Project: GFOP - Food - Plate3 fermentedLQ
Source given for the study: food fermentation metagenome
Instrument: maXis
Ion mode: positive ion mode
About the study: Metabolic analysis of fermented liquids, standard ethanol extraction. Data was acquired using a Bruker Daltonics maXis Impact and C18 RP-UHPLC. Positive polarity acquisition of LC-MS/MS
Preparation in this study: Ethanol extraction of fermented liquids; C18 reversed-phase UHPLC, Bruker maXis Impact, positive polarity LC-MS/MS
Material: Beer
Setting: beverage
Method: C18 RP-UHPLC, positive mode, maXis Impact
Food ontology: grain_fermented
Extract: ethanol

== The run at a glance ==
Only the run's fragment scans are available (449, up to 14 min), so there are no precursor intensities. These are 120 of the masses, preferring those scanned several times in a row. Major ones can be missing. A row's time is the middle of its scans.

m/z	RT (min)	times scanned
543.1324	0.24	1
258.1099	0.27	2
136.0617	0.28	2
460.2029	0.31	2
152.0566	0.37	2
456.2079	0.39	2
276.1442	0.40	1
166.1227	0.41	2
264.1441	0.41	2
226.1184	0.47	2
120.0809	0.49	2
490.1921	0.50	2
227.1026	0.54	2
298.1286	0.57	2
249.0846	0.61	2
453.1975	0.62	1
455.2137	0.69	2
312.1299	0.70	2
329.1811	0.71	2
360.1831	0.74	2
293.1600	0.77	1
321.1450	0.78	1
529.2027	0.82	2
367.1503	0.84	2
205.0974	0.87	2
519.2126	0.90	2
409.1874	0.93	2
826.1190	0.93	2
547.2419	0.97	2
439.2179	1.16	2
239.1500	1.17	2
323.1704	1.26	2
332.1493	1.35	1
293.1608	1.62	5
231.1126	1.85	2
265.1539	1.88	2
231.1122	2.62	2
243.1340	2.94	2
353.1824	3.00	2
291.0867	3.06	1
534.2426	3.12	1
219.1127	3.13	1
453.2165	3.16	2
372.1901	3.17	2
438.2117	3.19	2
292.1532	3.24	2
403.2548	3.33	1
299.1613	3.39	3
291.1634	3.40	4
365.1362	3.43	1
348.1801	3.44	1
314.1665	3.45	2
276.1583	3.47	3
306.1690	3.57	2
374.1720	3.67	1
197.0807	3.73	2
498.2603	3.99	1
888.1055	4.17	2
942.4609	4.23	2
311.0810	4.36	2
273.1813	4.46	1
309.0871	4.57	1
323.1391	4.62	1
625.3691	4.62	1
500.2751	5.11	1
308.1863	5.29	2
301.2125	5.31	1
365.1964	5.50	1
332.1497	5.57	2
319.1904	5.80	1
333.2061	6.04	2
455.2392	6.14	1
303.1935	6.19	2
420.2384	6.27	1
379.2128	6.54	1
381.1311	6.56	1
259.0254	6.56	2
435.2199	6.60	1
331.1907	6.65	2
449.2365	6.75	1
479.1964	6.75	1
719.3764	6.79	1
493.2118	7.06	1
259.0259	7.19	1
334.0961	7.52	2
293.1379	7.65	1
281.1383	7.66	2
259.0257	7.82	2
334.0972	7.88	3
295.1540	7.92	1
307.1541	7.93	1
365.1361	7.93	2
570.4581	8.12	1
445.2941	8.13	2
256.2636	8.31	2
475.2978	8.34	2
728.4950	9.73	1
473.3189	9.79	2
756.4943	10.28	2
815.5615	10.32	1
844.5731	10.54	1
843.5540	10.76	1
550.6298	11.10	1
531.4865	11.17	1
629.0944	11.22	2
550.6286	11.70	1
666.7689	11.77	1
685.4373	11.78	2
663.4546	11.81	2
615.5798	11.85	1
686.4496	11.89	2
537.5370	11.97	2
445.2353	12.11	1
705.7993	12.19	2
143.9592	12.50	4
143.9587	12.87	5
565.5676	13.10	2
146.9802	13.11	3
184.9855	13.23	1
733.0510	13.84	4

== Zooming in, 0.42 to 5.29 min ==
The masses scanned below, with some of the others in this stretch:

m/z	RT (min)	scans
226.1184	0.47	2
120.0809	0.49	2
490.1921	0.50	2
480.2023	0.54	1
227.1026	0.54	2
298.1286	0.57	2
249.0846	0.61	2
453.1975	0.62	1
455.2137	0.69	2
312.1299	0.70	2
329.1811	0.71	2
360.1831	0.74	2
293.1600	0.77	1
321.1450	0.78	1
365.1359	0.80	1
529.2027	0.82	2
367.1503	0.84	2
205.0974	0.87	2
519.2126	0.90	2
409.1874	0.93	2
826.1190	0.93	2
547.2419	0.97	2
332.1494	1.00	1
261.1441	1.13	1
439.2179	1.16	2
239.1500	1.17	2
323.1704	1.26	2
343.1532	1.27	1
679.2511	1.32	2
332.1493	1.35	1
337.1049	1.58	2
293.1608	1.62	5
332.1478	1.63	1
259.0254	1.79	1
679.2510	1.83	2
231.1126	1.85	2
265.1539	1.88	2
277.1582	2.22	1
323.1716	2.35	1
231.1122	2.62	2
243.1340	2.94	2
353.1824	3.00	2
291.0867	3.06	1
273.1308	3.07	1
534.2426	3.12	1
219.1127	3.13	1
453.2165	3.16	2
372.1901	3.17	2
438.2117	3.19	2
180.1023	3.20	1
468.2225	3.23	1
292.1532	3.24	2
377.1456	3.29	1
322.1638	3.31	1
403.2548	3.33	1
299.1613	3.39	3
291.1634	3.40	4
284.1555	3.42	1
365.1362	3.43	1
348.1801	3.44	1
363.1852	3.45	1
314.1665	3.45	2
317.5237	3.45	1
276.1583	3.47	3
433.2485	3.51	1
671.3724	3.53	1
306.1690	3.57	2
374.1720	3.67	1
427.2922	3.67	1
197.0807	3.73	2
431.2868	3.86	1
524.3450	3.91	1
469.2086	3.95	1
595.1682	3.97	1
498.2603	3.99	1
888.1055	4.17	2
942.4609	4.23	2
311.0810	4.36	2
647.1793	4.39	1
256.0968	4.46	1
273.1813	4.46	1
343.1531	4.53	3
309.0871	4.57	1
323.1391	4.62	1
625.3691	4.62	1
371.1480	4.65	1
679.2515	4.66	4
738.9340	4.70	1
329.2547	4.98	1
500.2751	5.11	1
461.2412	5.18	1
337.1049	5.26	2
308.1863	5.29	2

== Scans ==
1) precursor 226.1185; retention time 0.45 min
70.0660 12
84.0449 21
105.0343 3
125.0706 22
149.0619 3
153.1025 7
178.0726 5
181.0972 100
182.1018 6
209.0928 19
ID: C10H16N3O3+; most likely C10H15N3O3 as [M+H]+. No structure assigned. Class: Carboxylic acids and derivatives.
Ranked candidates: NC(=O)CCC1NC(=O)C2CCCN2C1=O as [M+H]+ (in silico) (17%); NC(=O)C1CCC(=O)N2CCCC2C(=O)N1 as [M+H]+ (6%); 1,7-diazatricyclo[7.3.0.03,7]dodecane-2,6,8-trione, O=C1C2CCC(=O)N2C(=O)C2CCCN12 as [M+NH4]+ (3%); none of these (74%)
Fragment ions: m/z 209.0928 C10H13N2O3+ (NH3 lost); m/z 181.0972 C9H13N2O2+ (CH3NO lost); m/z 153.1025 C8H13N2O+ (C2H3NO2 lost); m/z 125.0706 C6H9N2O+; m/z 84.0449 C4H6NO+; m/z 70.0660 C4H8N+

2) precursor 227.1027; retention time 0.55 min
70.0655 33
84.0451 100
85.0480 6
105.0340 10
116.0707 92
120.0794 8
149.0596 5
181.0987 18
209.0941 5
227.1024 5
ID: Neutral formula C10H14N2O4 ([M+H]+); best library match PyroGlu-Pro, SMILES C1(=O)CCC(C(=O)N2CCCC2C(=O)O)N1. No standard was run, so an isomer is possible. (Organic acids and derivatives > Carboxylic acids and derivatives).
Fragment ions: m/z 227.1024 C10H15N2O4+ precursor; m/z 116.0707 C5H10NO2+; m/z 84.0451 C4H6NO+ (*C1CCC(=O)N1); m/z 70.0655 C4H8N+ pyrrolinium (proline/pyrrolidine immonium)

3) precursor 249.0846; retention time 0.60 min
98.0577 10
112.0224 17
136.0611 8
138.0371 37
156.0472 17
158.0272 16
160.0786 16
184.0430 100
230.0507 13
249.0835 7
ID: Comes out with scan 2, and together they fit one molecule, C10H14N2O4, as [M+H]+ there and [M+Na]+ here. So this ion is probably C10H14N2NaO4+.

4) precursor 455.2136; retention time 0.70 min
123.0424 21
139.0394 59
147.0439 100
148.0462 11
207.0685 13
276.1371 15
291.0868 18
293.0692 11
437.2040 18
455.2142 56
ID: Precursor loses H2O to 437.2040. Fragments with one fitting formula: 139.0394 C7H7O3+.

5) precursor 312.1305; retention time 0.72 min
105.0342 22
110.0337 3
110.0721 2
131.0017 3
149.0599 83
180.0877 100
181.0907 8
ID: [M+H]+ of C12H17N5O5; best candidate, uncertain: N2,N2-Dimethylguanosine, CN(C)c1nc2c(ncn2C2OC(CO)C(O)C2O)c(=O)[nH]1. Class: Purine nucleosides.
Ranked candidates for C12H17N5O5 [M+H]+: N2,N2-Dimethylguanosine, CN(C)c1nc2c(ncn2C2OC(CO)C(O)C2O)c(=O)[nH]1 (68%); none of these (32%)
Fragment ions: m/z 180.0877 C7H10N5O+; m/z 149.0599 C9H9O2+; m/z 105.0342 C7H5O+

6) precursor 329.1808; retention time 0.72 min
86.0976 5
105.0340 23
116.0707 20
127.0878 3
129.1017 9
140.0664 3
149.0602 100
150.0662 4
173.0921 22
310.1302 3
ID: Fragments with one fitting formula: 173.0921 C7H13N2O3+, 116.0707 C5H10NO2+.

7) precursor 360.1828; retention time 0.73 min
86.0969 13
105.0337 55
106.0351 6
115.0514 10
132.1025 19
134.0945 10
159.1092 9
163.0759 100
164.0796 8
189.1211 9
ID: Fragments with one fitting formula: 132.1025 C6H14NO2+, 86.0969 C5H12N+.

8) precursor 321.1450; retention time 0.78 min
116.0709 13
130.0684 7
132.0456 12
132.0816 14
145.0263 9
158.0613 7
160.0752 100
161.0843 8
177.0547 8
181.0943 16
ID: Best ion formula, uncertain: C16H21N2O5+. This ion alone may not settle the call.
Fragment ions: m/z 177.0547 C10H9O3+; m/z 160.0752 C10H10NO+; m/z 132.0816 C9H10N+; m/z 116.0709 C5H10NO2+

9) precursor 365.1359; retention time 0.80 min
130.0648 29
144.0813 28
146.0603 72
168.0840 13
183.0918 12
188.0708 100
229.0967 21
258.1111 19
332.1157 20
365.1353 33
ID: Fragments with one fitting formula: 144.0813 C10H10N+, 130.0648 C9H8N+. Commonly read as 130.0648 (indole methylene), though other structures fit. Ranked ion formulas (unconfirmed): C18H25N2O2S2+, score 0.21.

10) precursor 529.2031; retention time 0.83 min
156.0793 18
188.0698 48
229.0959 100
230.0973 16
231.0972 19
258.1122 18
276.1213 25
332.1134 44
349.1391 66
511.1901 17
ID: C23H33N2O12+; most likely C23H32N2O12 as [M+H]+. No structure assigned.
Fragment ions: m/z 349.1391 C17H21N2O6+; m/z 332.1134 C17H18NO6+; m/z 258.1122 C15H16NO3+; m/z 231.0972 C9H15N2O5+; m/z 188.0698 C11H10NO2+

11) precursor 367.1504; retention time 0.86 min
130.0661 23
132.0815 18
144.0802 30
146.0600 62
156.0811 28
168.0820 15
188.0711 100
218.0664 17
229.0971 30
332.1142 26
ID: Likely 1-beta-D-Glucopyranosyl-L-tryptophan, NC(Cc1cn(C2OC(CO)C(O)C(O)C2O)c2ccccc12)C(=O)O (C17H22N2O7, [M+H]+). Class: Nucleoside and nucleotide analogues.
Ranked candidates for C17H22N2O7 [M+H]+: 1-beta-D-Glucopyranosyl-L-tryptophan, NC(Cc1cn(C2OC(CO)C(O)C(O)C2O)c2ccccc12)C(=O)O (71%); Tryptophan 2-C-mannoside, NC(Cc1c(C2OC(CO)C(O)C(O)C2O)[nH]c2ccccc12)C(=O)O (9%); none of these (20%)
Fragment ions: m/z 332.1142 C17H18NO6+ (H2O + NH3 lost); m/z 229.0971 C13H13N2O2+; m/z 218.0664 C8H12NO6+; m/z 188.0711 C11H10NO2+; m/z 156.0811 C11H10N+; m/z 146.0600 C9H8NO+; m/z 144.0802 C10H10N+; m/z 132.0815 C9H10N+; m/z 130.0661 C9H8N+ indolylmethyl (quinolinium)

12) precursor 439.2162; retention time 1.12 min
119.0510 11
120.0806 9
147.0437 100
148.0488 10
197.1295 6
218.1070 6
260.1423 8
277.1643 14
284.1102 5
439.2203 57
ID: Precursor loses C6H10O5 to 277.1643. Fragments with one fitting formula: 120.0806 C8H10N+.

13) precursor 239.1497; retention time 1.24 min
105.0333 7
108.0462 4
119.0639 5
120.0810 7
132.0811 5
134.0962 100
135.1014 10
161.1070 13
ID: Best ion formula, uncertain: C11H19N4O2+. A better scan would help confirm this.
Fragment ions: m/z 161.1070 C10H13N2+ (CH6N2O2 lost); m/z 134.0962 C9H12N+; m/z 132.0811 C9H10N+; m/z 120.0810 C8H10N+; m/z 105.0333 C7H5O+

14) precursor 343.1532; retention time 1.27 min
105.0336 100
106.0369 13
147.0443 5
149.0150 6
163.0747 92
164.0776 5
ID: Likely Di(propylene glycol) dibenzoate, CC(COCC(C)OC(=O)c1ccccc1)OC(=O)c1ccccc1 or a close isomer (C20H22O5, [M+H]+). Class: Benzene and substituted derivatives.
Ranked candidates for C20H22O5 [M+H]+: Di(propylene glycol) dibenzoate, CC(COCC(C)OC(=O)c1ccccc1)OC(=O)c1ccccc1 (30%); 2-(2-benzoyloxypropoxy)propyl benzoate, CC(COC(=O)c1ccccc1)OCC(C)OC(=O)c1ccccc1 (11%); 3-(3-benzoyloxypropoxy)propyl benzoate, O=C(OCCCOCCCOC(=O)c1ccccc1)c1ccccc1 (10%); 2-(1-benzoyloxypropan-2-yloxy)propyl benzoate, CC(COC(=O)c1ccccc1)OC(C)COC(=O)c1ccccc1 (9%); none of these (40%)
Fragment ions: m/z 163.0747 C10H11O2+; m/z 147.0443 C9H7O2+; m/z 105.0336 C7H5O+

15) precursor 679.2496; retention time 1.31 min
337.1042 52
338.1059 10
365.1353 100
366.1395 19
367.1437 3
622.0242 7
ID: Ranked ion formulas (unconfirmed): C35H39N2O12+, score 0.17.

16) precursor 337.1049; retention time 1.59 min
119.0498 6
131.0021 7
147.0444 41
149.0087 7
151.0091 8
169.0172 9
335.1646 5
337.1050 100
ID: Likely Diethylene glycol dibenzoate, O=C(OCCOCCOC(=O)c1ccccc1)c1ccccc1 (C18H18O5, [M+Na]+). This ion alone may not settle the call.
Fragment ions: m/z 337.1050 C18H18NaO5+ precursor; m/z 147.0444 C9H7O2+; m/z 119.0498 C8H7O+

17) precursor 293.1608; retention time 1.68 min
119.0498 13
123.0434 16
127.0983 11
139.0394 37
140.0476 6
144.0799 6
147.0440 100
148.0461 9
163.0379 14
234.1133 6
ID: C14H21N4O3+; most likely C14H20N4O3 as [M+H]+. No structure assigned. Class: Cinnamic acids and derivatives. A better scan would help confirm this.
Ranked candidates for C14H20N4O3 [M+H]+: N=C(N)NCC(O)CCNC(=O)C=Cc1ccc(O)cc1 (22%); NC(N)=NCCC(O)CNC(=O)C=Cc1ccc(O)cc1 (3%); none of these (75%)
Fragment ions: m/z 234.1133 C13H16NO3+ (CH5N3 lost); m/z 163.0379 C7H5N3O2+•; m/z 147.0440 C9H7O2+; m/z 139.0394 C7H7O3+; m/z 127.0983 C5H11N4+; m/z 123.0434 C7H7O2+; m/z 119.0498 C8H7O+

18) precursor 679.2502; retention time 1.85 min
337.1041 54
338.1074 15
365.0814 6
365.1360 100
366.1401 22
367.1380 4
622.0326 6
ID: Ranked ion formulas (unconfirmed): C38H40NaO10+, score 0.22.

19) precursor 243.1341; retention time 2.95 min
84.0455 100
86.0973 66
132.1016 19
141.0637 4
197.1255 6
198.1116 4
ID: Best ion formula, uncertain: C11H19N2O4+. This spectrum alone may not be enough to confirm it.

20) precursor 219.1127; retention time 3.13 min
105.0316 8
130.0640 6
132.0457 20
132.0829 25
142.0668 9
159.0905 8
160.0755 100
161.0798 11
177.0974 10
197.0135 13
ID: C12H15N2O2+; most likely C12H14N2O2 as [M+H]+. No structure assigned. Class: Carboxylic acids and derivatives. A better scan would help confirm this.
Ranked candidates for C12H14N2O2 [M+H]+: Cyclo(L-Phe-Ala), CC1NC(=O)C(Cc2ccccc2)NC1=O (36%); none of these (64%)
Fragment ions: m/z 160.0755 C10H10NO+ (C2H5NO lost)

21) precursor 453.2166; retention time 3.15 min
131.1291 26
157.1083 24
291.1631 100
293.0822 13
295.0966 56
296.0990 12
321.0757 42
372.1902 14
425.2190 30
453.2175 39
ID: Precursor loses C6H10O5 to 291.1631. Fragments with one fitting formula: 157.1083 C6H13N4O+, 131.1291 C5H15N4+.

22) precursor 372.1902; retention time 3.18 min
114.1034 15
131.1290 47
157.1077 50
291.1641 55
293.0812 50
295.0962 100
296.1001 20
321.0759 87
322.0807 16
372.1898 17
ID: Fragments with one fitting formula: 131.1290 C5H15N4+.

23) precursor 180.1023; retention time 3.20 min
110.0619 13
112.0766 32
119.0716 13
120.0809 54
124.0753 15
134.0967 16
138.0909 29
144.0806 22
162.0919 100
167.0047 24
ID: Precursor loses H2O to 162.0919, 2 H2O to 144.0806, C2H2O to 138.0909, C2H4O2 to 120.0809. Fragments with one fitting formula: 134.0967 C9H12N+, 124.0753 C7H10NO+, 120.0809 C8H10N+. Commonly read as 120.0809 (phenylalanine immonium), though other structures fit.

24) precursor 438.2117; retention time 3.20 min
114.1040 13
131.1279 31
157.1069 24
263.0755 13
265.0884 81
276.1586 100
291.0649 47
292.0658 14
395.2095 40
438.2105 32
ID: Precursor loses C6H10O5 to 276.1586.

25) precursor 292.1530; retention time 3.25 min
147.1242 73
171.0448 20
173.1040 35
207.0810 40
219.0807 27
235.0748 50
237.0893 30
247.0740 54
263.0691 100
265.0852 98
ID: Fragments with one fitting formula: 147.1242 C5H15N4O+.

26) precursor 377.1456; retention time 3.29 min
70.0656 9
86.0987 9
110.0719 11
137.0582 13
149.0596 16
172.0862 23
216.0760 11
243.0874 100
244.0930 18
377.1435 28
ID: Likely Riboflavin, Cc1cc2nc3c(=O)[nH]c(=O)nc-3n(CC(O)C(O)C(O)CO)c2cc1C (C17H20N4O6, [M+H]+). Class: Pteridines and derivatives.
Ranked candidates for C17H20N4O6 [M+H]+: Riboflavin, Cc1cc2nc3c(=O)[nH]c(=O)nc-3n(CC(O)C(O)C(O)CO)c2cc1C (89%); none of these (11%)
Fragment ions: m/z 377.1435 C17H21N4O6+ precursor; m/z 216.0760 C11H10N3O2+; m/z 172.0862 C10H10N3+; m/z 149.0596 C9H9O2+; m/z 137.0582 C6H7N3O+•; m/z 110.0719 C5H8N3+; m/z 70.0656 C4H8N+

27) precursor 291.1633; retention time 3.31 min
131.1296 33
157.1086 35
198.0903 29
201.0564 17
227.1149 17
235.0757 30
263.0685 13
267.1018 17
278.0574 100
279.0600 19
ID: Fragments with one fitting formula: 131.1296 C5H15N4+.

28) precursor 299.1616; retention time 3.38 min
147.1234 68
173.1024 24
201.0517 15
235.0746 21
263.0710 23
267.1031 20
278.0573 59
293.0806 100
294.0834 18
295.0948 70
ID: Unknown.

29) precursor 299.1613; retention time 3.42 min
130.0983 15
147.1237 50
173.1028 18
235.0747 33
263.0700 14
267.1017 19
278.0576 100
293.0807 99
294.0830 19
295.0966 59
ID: Fragments with one fitting formula: 147.1237 C5H15N4O+.

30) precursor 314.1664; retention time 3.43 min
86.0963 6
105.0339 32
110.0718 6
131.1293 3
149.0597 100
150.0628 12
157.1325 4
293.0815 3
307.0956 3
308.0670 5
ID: Fragments with one fitting formula: 110.0718 C5H8N3+, 86.0963 C5H12N+.

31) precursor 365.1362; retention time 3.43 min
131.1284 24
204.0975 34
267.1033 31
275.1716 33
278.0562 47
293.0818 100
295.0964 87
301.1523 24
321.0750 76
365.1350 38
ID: Best ion formula, uncertain: C20H22NaO5+.

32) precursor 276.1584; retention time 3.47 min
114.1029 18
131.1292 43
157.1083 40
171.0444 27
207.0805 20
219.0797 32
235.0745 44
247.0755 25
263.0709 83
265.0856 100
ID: Fragments with one fitting formula: 157.1083 C6H13N4O+, 131.1292 C5H15N4+, 114.1029 C5H12N3+.

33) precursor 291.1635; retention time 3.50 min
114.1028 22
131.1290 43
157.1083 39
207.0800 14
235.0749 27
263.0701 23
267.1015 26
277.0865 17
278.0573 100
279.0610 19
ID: Fragments with one fitting formula: 131.1290 C5H15N4+, 114.1028 C5H12N3+.

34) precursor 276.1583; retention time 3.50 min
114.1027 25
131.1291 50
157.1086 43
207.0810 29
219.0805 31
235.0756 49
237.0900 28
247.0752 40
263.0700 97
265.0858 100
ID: Fragments with one fitting formula: 157.1086 C6H13N4O+, 131.1291 C5H15N4+, 114.1027 C5H12N3+.

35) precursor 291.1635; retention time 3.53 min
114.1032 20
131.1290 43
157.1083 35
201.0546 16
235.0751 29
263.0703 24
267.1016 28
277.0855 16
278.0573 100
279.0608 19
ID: Fragments with one fitting formula: 131.1290 C5H15N4+, 114.1032 C5H12N3+.

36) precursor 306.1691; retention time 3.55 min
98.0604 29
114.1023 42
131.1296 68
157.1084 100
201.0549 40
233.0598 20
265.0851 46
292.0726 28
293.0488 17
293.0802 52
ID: Fragments with one fitting formula: 157.1084 C6H13N4O+, 131.1296 C5H15N4+, 114.1023 C5H12N3+, 98.0604 C5H8NO+.

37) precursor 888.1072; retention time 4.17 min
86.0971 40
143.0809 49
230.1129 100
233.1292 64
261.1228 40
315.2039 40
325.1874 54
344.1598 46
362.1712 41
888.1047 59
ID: Fragments with one fitting formula: 86.0971 C5H12N+. Commonly read as 86.0971 (leucine or isoleucine immonium), though other structures fit.

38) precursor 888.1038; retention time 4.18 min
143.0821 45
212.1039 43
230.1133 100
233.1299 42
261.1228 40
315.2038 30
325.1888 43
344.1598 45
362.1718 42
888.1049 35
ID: Fragments with one fitting formula: 143.0821 C6H11N2O2+.

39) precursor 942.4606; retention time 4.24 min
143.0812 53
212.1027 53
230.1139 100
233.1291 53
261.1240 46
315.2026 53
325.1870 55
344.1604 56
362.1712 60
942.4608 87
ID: Fragments with one fitting formula: 143.0812 C6H11N2O2+.

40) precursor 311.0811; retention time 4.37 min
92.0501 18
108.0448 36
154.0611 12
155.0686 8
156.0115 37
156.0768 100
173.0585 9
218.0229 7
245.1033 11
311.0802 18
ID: Likely Sulfadimethoxine, COc1cc(NS(=O)(=O)c2ccc(N)cc2)nc(OC)n1 (C12H14N4O4S, [M+H]+). Class: Benzene and substituted derivatives.
Ranked candidates for C12H14N4O4S [M+H]+: Sulfadimethoxine, COc1cc(NS(=O)(=O)c2ccc(N)cc2)nc(OC)n1 (79%); sulphamoprine, COc1cc(OC)nc(NS(=O)(=O)c2ccc(N)cc2)n1 (9%); Sulfadoxine, COc1ncnc(NS(=O)(=O)c2ccc(N)cc2)c1OC (5%); none of these (7%)
Fragment ions: m/z 311.0802 C12H15N4O4S+ precursor; m/z 245.1033 C12H13N4O2+ (H2O2S lost); m/z 218.0229 C6H8N3O4S+ (*S(=O)(=O)Nc1cc(OC)nc(OC)n1); m/z 156.0768 C6H10N3O2+ (*Nc1cc(OC)nc(OC)n1); m/z 156.0115 C6H6NO2S+ (*S(=O)(=O)c1ccc(N)cc1); m/z 154.0611 C6H8N3O2+ (*Nc1cc(OC)nc(OC)n1); m/z 108.0448 C6H6NO+; m/z 92.0501 C6H6N+ (*c1ccc(N)cc1)

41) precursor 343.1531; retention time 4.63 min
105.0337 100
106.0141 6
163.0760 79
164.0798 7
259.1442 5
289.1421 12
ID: Likely Di(propylene glycol) dibenzoate, CC(COCC(C)OC(=O)c1ccccc1)OC(=O)c1ccccc1 or a close isomer (C20H22O5, [M+H]+). Class: Benzene and substituted derivatives.
Ranked candidates for C20H22O5 [M+H]+: Di(propylene glycol) dibenzoate, CC(COCC(C)OC(=O)c1ccccc1)OC(=O)c1ccccc1 (30%); 2-(2-benzoyloxypropoxy)propyl benzoate, CC(COC(=O)c1ccccc1)OCC(C)OC(=O)c1ccccc1 (11%); 3-(3-benzoyloxypropoxy)propyl benzoate, O=C(OCCCOCCCOC(=O)c1ccccc1)c1ccccc1 (10%); 2-(1-benzoyloxypropan-2-yloxy)propyl benzoate, CC(COC(=O)c1ccccc1)OC(C)COC(=O)c1ccccc1 (9%); none of these (40%)
Fragment ions: m/z 163.0760 C10H11O2+; m/z 105.0337 C7H5O+

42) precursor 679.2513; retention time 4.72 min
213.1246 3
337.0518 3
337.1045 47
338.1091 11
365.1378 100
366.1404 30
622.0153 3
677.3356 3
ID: Ranked ion formulas (unconfirmed): C38H40NaO10+, score 0.44.

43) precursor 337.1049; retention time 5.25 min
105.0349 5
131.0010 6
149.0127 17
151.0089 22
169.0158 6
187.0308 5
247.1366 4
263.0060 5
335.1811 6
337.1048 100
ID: Composition C18H18NaO5+; not identified further. This ion alone may not settle the call.

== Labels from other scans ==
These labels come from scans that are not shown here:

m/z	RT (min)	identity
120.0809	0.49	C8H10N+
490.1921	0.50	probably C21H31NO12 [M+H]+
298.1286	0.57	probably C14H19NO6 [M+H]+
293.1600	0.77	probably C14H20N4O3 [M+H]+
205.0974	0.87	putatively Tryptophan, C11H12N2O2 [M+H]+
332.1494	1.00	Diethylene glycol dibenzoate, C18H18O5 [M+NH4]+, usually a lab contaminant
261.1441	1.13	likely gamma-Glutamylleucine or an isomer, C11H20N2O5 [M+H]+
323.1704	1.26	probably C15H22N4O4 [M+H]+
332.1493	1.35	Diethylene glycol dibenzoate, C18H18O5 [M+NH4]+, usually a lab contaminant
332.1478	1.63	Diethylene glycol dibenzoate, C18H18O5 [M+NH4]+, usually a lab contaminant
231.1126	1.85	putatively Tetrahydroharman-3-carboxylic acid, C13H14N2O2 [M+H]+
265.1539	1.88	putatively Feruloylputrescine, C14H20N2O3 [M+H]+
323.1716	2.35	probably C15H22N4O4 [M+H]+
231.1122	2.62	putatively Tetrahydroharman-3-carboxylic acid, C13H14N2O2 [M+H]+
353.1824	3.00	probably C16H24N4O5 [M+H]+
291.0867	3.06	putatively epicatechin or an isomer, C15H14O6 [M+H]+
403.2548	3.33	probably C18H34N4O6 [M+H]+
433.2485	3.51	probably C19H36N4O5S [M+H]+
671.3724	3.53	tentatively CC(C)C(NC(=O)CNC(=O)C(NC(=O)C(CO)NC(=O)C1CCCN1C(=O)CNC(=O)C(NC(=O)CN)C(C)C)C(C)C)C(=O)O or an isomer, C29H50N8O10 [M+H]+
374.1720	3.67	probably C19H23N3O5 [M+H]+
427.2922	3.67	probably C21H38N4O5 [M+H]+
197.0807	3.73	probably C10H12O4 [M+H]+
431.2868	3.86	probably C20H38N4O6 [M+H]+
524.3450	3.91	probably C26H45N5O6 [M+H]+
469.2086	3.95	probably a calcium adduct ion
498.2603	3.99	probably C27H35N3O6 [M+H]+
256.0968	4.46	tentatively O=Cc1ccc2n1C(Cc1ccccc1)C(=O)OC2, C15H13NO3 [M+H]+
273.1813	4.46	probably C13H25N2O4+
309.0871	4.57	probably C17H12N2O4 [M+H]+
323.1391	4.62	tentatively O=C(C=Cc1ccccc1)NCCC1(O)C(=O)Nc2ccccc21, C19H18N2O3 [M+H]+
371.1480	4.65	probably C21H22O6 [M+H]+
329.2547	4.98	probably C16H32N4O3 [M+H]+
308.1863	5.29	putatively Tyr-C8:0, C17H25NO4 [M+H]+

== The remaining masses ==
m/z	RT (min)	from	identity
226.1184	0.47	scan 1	probably C10H15N3O3 [M+H]+
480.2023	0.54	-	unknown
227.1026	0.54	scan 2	putatively PyroGlu-Pro, C10H14N2O4 [M+H]+
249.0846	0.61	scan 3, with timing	probably [M+Na]+ of the molecule that gives 227.1026 (putatively PyroGlu-Pro)
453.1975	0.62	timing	probably [2M+H]+ of the molecule that gives 227.1026 (putatively PyroGlu-Pro)
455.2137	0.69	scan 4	unknown
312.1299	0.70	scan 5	tentatively N2,N2-Dimethylguanosine, C12H17N5O5 [M+H]+
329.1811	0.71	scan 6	unknown
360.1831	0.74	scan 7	unknown
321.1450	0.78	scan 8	tentatively C16H21N2O5+
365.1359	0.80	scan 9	unknown
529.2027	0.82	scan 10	probably C23H32N2O12 [M+H]+
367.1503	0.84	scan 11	likely 1-beta-D-Glucopyranosyl-L-tryptophan, C17H22N2O7 [M+H]+
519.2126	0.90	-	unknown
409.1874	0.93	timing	probably [2M+H]+ of the molecule that gives 205.0974 (putatively Tryptophan)
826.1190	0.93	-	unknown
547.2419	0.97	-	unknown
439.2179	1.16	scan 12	unknown
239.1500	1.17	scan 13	tentatively C11H19N4O2+
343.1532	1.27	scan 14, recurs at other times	likely Di(propylene glycol) dibenzoate or an isomer, C20H22O5 [M+H]+, usually a lab contaminant (perhaps background, or a peak's tail)
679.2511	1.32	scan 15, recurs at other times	unknown (perhaps background, or a peak's tail)
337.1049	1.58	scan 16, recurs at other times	likely Diethylene glycol dibenzoate, C18H18O5 [M+Na]+, usually a lab contaminant (perhaps background, or a peak's tail)
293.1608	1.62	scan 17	probably C14H20N4O3 [M+H]+
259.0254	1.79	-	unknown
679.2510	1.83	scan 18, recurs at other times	unknown (perhaps background, or a peak's tail)
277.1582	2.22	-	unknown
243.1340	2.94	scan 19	tentatively C11H19N2O4+
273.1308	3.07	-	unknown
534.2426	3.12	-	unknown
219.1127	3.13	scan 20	probably C12H14N2O2 [M+H]+
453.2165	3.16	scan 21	unknown
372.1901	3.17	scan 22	unknown
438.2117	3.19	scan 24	unknown
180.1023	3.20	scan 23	unknown
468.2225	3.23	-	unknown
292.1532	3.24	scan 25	unknown
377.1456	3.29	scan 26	likely Riboflavin, C17H20N4O6 [M+H]+
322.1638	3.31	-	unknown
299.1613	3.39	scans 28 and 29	unknown
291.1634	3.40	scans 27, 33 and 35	unknown
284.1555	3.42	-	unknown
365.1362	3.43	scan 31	tentatively C20H22NaO5+
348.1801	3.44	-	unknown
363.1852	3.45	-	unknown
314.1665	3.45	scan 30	unknown
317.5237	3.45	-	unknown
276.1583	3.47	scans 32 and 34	unknown
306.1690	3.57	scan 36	unknown
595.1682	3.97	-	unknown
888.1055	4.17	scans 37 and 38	unknown
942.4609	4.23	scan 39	unknown
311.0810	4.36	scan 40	likely Sulfadimethoxine, C12H14N4O4S [M+H]+, often an added standard
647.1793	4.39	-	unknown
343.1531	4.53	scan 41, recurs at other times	likely Di(propylene glycol) dibenzoate or an isomer, C20H22O5 [M+H]+, usually a lab contaminant (perhaps background, or a peak's tail)
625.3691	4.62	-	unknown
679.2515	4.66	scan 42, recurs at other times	unknown (perhaps background, or a peak's tail)
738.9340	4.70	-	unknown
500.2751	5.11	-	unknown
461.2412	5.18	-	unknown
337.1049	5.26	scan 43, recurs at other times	probably C18H18NaO5+ (perhaps background, or a peak's tail)

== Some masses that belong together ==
- At 0.54 min, 3 masses probably come from one molecule, putatively PyroGlu-Pro (C10H14N2O4): 227.1026 [M+H]+, 249.0846 [M+Na]+ and 453.1975 [2M+H]+.
- At 0.87 min, 2 masses probably come from one molecule, putatively Tryptophan (C11H12N2O2): 205.0974 [M+H]+ and 409.1874 [2M+H]+.